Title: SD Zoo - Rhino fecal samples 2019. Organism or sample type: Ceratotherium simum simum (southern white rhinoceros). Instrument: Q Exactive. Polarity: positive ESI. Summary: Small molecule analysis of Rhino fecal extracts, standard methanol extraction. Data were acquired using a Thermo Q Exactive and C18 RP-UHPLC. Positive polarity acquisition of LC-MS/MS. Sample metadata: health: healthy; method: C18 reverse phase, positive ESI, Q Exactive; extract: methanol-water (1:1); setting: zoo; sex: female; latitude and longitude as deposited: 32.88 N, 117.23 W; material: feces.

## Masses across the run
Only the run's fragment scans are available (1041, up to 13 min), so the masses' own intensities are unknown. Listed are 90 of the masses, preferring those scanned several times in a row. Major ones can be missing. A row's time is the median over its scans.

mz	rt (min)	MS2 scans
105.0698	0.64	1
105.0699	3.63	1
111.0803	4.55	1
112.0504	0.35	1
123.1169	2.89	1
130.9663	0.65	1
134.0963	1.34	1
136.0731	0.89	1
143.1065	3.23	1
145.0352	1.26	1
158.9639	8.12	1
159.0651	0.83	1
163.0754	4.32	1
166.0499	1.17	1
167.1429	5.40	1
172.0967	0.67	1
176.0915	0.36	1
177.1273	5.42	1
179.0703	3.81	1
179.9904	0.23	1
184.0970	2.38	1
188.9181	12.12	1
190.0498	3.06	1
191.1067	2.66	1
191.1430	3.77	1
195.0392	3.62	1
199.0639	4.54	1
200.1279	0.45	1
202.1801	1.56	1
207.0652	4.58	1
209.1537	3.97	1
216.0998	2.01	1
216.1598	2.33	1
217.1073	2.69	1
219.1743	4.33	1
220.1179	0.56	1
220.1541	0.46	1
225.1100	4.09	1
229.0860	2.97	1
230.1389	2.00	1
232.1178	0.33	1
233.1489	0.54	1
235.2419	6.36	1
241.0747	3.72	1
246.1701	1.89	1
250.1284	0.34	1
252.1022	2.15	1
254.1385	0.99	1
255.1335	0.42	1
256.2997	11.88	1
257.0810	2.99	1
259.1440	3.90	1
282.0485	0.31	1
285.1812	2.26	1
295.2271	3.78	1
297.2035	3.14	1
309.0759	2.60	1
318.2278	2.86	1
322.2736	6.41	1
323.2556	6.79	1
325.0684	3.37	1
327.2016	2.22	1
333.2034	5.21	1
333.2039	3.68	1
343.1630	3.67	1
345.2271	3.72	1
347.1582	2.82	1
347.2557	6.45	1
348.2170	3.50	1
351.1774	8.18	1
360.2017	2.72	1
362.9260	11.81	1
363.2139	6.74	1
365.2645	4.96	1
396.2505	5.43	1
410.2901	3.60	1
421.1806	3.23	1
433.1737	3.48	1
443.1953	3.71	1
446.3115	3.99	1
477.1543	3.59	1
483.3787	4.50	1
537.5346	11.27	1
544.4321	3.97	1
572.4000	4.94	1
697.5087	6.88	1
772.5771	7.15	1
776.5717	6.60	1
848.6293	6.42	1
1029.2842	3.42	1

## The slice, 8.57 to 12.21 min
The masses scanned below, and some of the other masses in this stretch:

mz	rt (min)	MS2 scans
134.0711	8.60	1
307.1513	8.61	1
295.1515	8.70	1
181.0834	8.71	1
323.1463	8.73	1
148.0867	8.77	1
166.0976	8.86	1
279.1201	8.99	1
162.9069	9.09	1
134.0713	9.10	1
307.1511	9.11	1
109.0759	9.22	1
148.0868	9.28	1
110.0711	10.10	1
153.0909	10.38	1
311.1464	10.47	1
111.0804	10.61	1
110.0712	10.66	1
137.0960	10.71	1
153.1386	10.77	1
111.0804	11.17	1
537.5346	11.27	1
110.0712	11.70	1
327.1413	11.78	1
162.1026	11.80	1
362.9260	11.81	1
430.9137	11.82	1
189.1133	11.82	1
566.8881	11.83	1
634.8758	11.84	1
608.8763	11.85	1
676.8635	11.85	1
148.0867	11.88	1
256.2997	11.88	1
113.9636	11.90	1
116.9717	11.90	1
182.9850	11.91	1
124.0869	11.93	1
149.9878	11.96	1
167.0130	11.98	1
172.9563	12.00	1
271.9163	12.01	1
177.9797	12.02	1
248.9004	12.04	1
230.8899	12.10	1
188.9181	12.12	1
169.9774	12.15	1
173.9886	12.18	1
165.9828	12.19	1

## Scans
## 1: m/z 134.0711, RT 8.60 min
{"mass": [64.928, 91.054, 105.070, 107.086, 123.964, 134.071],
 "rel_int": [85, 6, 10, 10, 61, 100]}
Ion formula C7H8N3+; adduct and structure open. Much of the strong signal is not assigned to this ion.

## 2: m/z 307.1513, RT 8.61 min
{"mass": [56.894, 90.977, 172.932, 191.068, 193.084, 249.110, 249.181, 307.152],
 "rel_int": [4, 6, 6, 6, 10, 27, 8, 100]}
Ion C15H24NaO5+, likely [M+Na]+ of C15H24O5; structure open.
Assigned peaks:
307.152: precursor
249.110: C12H18NaO4+ (loss of C3H6O)
193.084: C9H14NaO3+
191.068: C9H12NaO3+

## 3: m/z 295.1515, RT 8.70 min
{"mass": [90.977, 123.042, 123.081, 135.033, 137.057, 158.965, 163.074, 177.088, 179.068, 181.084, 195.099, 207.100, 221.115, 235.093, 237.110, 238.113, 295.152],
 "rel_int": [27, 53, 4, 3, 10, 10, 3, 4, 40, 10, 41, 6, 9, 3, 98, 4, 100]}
Best ion formula, uncertain: C14H24NaO5+.
Assigned peaks:
295.152: precursor
237.110: C11H18NaO4+ (loss of C3H6O)
221.115: C11H18NaO3+ (loss of C3H6O2)
207.100: C10H16NaO3+ (loss of C4H8O2)
195.099: C9H16NaO3+
181.084: C8H14NaO3+
179.068: C8H12NaO3+
137.057: C6H10NaO2+
123.042: C5H8NaO2+

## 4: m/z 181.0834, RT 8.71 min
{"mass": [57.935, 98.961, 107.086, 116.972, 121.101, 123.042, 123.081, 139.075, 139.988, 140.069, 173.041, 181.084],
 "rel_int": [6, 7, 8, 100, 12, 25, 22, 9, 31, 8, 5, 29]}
Best ion formula, uncertain: C8H14NaO3+. May be an in-source fragment. Much of the strong signal is not assigned to this ion.

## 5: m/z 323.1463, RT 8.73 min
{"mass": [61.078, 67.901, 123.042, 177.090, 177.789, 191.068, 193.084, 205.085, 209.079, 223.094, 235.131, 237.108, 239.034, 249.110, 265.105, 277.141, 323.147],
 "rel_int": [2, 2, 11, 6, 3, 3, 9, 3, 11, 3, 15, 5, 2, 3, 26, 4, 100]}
Ion C15H24NaO6+, likely [M+Na]+ of C15H24O6; structure open.
Assigned peaks:
323.147: precursor
277.141: C14H22NaO4+ (loss of CH2O2)
265.105: C12H18NaO5+ (loss of C3H6O)
249.110: C12H18NaO4+ (loss of C3H6O2)
235.131: C12H20NaO3+ (loss of C3H4O3)
223.094: C10H16NaO4+
209.079: C9H14NaO4+
205.085: C12H13O3+
193.084: C9H14NaO3+
191.068: C9H12NaO3+
123.042: C5H8NaO2+

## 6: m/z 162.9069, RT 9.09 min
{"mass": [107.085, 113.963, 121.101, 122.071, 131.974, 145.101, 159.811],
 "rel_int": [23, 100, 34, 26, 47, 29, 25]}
Reads as inorganic or metal-containing ion. A better scan would help confirm this.

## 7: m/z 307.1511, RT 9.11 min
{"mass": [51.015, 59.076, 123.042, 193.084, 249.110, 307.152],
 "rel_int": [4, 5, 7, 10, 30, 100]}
Ion formula C15H24NaO5+; adduct and structure open.
Assigned peaks:
307.152: precursor
249.110: C12H18NaO4+ (loss of C3H6O)
193.084: C9H14NaO3+
123.042: C5H8NaO2+

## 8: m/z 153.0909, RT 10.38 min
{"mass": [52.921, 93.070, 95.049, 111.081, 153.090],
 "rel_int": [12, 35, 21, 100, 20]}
Ion C9H13O2+, likely [M+H]+ of C9H12O2; structure open.
Assigned peaks:
153.090: precursor
111.081: C7H11O+ (loss of C2H2O)
95.049: C6H7O+ (loss of C3H6O)
93.070: C7H9+ (loss of C2H4O2)

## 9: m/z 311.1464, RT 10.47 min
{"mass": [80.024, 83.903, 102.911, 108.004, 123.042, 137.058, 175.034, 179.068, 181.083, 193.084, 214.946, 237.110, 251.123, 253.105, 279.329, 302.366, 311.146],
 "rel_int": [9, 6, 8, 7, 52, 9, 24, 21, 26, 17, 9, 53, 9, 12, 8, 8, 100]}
Ion C14H24NaO6+, likely [M+Na]+ of C14H24O6; structure open.
Assigned peaks:
311.146: precursor
253.105: C11H18NaO5+ (loss of C3H6O)
237.110: C11H18NaO4+ (loss of C3H6O2)
193.084: C9H14NaO3+
181.083: C8H14NaO3+
179.068: C8H12NaO3+
137.058: C6H10NaO2+
123.042: C5H8NaO2+

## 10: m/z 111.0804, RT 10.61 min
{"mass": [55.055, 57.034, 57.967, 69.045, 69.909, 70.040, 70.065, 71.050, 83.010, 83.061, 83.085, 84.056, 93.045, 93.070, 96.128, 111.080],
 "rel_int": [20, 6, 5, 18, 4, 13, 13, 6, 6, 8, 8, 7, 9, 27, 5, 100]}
Neutral losses: H2O to 93.070, CO to 83.085. Small ions: 93.070 C7H9+, 83.085 C6H11+, 83.061 C4H7N2+, 71.050 C4H7O+, 70.065 C4H8N+, 70.040 C2H4N3+, 69.045 C3H5N2+, 57.034 C3H5O+, 55.055 C4H7+. Possible markers: 70.065 (proline immonium).

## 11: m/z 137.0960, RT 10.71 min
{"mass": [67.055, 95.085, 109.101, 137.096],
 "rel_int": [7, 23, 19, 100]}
Ion C9H13O+, likely [M+H]+ of C9H12O; structure open.
Ranked candidates for C9H12O [M+H]+:
5-methylidene-4-propylcyclopent-2-en-1-one, C=C1C(=O)C=CC1CCC, p=0.37
spiro[oxirane-2,8'-tricyclo[3.2.1.02,4]octane], C1C2C1C1CCC2C12CO2, p=0.12
spiro[2.5]oct-7-ene-7-carbaldehyde, O=CC1=CC2(CCC1)CC2, p=0.07
not listed, p=0.44
Assigned peaks:
137.096: precursor
109.101: C8H13+ (loss of CO)
95.085: C7H11+ (loss of C2H2O)
67.055: C5H7+ (loss of C4H6O)

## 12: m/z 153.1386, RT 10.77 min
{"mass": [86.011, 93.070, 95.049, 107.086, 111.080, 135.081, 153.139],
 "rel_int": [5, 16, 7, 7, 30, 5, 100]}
Best ion formula, uncertain: C9H17N2+.

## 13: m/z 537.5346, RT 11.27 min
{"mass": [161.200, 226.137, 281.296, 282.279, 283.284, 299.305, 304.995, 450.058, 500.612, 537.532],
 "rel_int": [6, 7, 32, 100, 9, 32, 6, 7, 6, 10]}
Tentatively N-[2-(hexadecanoylamino)ethyl]hexadecanamide, CCCCCCCCCCCCCCCC(=O)NCCNC(=O)CCCCCCCCCCCCCCC or a related isomer (C34H68N2O2, [M+H]+). Likely class: Fatty Acyls.
Assigned peaks:
537.532: precursor
299.305: C18H39N2O+
282.279: C18H36NO+
281.296: C18H37N2+

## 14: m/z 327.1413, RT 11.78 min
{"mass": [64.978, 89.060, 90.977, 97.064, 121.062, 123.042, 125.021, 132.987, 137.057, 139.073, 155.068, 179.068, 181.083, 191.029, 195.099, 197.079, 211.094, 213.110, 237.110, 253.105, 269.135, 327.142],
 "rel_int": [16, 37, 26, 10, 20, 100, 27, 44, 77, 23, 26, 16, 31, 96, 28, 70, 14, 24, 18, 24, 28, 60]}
Best ion formula, uncertain: C14H24NaO7+.
Assigned peaks:
327.142: precursor
253.105: C11H18NaO5+ (loss of C3H6O2)
237.110: C11H18NaO4+ (loss of C3H6O3)
213.110: C9H18NaO4+
211.094: C9H16NaO4+
197.079: C8H14NaO4+
195.099: C9H16NaO3+
181.083: C8H14NaO3+
179.068: C8H12NaO3+
155.068: C6H12NaO3+
139.073: C6H12NaO2+
137.057: C6H10NaO2+
125.021: C4H6NaO3+
123.042: C5H8NaO2+
121.062: C6H10NaO+
97.064: C6H9O+
89.060: C4H9O2+

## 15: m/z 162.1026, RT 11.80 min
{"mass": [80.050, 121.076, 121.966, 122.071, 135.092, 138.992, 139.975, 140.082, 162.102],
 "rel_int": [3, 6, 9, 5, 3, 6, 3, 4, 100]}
Ion formula C9H12N3+; adduct and structure open. A better scan would help confirm this.

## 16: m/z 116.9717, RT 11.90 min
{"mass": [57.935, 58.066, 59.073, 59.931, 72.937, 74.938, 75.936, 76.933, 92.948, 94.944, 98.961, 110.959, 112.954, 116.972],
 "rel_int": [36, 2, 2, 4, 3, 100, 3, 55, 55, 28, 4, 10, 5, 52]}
Reads as inorganic or metal-containing ion.

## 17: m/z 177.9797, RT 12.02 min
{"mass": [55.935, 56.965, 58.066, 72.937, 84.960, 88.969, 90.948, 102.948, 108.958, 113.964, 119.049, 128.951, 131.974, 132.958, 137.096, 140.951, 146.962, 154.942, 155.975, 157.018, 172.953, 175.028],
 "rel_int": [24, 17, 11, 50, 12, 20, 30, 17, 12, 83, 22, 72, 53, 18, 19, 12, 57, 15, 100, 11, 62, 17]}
Reads as inorganic or metal-containing ion.

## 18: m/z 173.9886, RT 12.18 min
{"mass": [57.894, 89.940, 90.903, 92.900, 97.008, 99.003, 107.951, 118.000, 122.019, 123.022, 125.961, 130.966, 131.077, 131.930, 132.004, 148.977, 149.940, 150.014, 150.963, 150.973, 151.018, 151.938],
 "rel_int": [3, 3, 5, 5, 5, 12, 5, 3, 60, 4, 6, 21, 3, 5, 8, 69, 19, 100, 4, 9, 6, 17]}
Reads as inorganic or metal-containing ion.

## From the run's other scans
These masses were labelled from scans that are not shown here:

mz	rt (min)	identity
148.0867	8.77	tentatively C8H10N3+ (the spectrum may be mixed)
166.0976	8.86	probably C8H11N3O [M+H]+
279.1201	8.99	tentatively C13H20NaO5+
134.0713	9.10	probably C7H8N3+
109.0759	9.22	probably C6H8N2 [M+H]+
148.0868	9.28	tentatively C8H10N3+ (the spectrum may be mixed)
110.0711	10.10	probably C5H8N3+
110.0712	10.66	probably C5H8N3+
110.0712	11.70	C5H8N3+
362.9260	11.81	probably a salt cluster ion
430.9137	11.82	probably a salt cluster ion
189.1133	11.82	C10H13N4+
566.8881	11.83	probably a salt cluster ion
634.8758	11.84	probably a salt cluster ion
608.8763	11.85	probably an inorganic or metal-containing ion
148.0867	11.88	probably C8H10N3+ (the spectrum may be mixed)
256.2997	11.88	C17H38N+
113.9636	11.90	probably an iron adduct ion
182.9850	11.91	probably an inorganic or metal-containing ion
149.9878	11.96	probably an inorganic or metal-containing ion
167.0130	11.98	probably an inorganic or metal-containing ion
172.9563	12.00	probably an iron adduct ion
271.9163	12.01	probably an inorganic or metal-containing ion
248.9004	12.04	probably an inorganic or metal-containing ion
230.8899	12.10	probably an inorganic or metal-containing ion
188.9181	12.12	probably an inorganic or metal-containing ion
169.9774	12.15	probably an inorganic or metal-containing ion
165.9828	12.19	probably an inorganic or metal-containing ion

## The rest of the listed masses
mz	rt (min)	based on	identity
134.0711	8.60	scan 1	probably C7H8N3+ (the spectrum may be mixed)
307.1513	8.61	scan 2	probably C15H24O5 [M+Na]+
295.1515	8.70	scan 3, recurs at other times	tentatively C14H24NaO5+ (perhaps background, or a peak's tail)
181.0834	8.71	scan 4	tentatively C8H14NaO3+ (the spectrum may be mixed)
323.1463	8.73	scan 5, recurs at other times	probably C15H24O6 [M+Na]+ (perhaps background, or a peak's tail)
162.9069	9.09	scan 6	probably an inorganic or metal-containing ion
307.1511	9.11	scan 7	C15H24NaO5+
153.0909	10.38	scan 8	probably C9H12O2 [M+H]+
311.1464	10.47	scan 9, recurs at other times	probably C14H24O6 [M+Na]+ (perhaps background, or a peak's tail)
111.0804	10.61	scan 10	unassigned
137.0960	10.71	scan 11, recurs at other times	probably C9H12O [M+H]+ (perhaps background, or a peak's tail)
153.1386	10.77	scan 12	tentatively C9H17N2+
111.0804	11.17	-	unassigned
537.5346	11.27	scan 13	tentatively N-[2-(hexadecanoylamino)ethyl]hexadecanamide or an isomer, C34H68N2O2 [M+H]+, usually a lab contaminant
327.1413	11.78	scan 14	tentatively C14H24NaO7+
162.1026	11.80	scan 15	probably C9H12N3+
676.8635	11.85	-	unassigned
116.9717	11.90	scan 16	probably an inorganic or metal-containing ion
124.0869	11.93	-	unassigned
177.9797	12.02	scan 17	probably an inorganic or metal-containing ion
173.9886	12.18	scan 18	probably an inorganic or metal-containing ion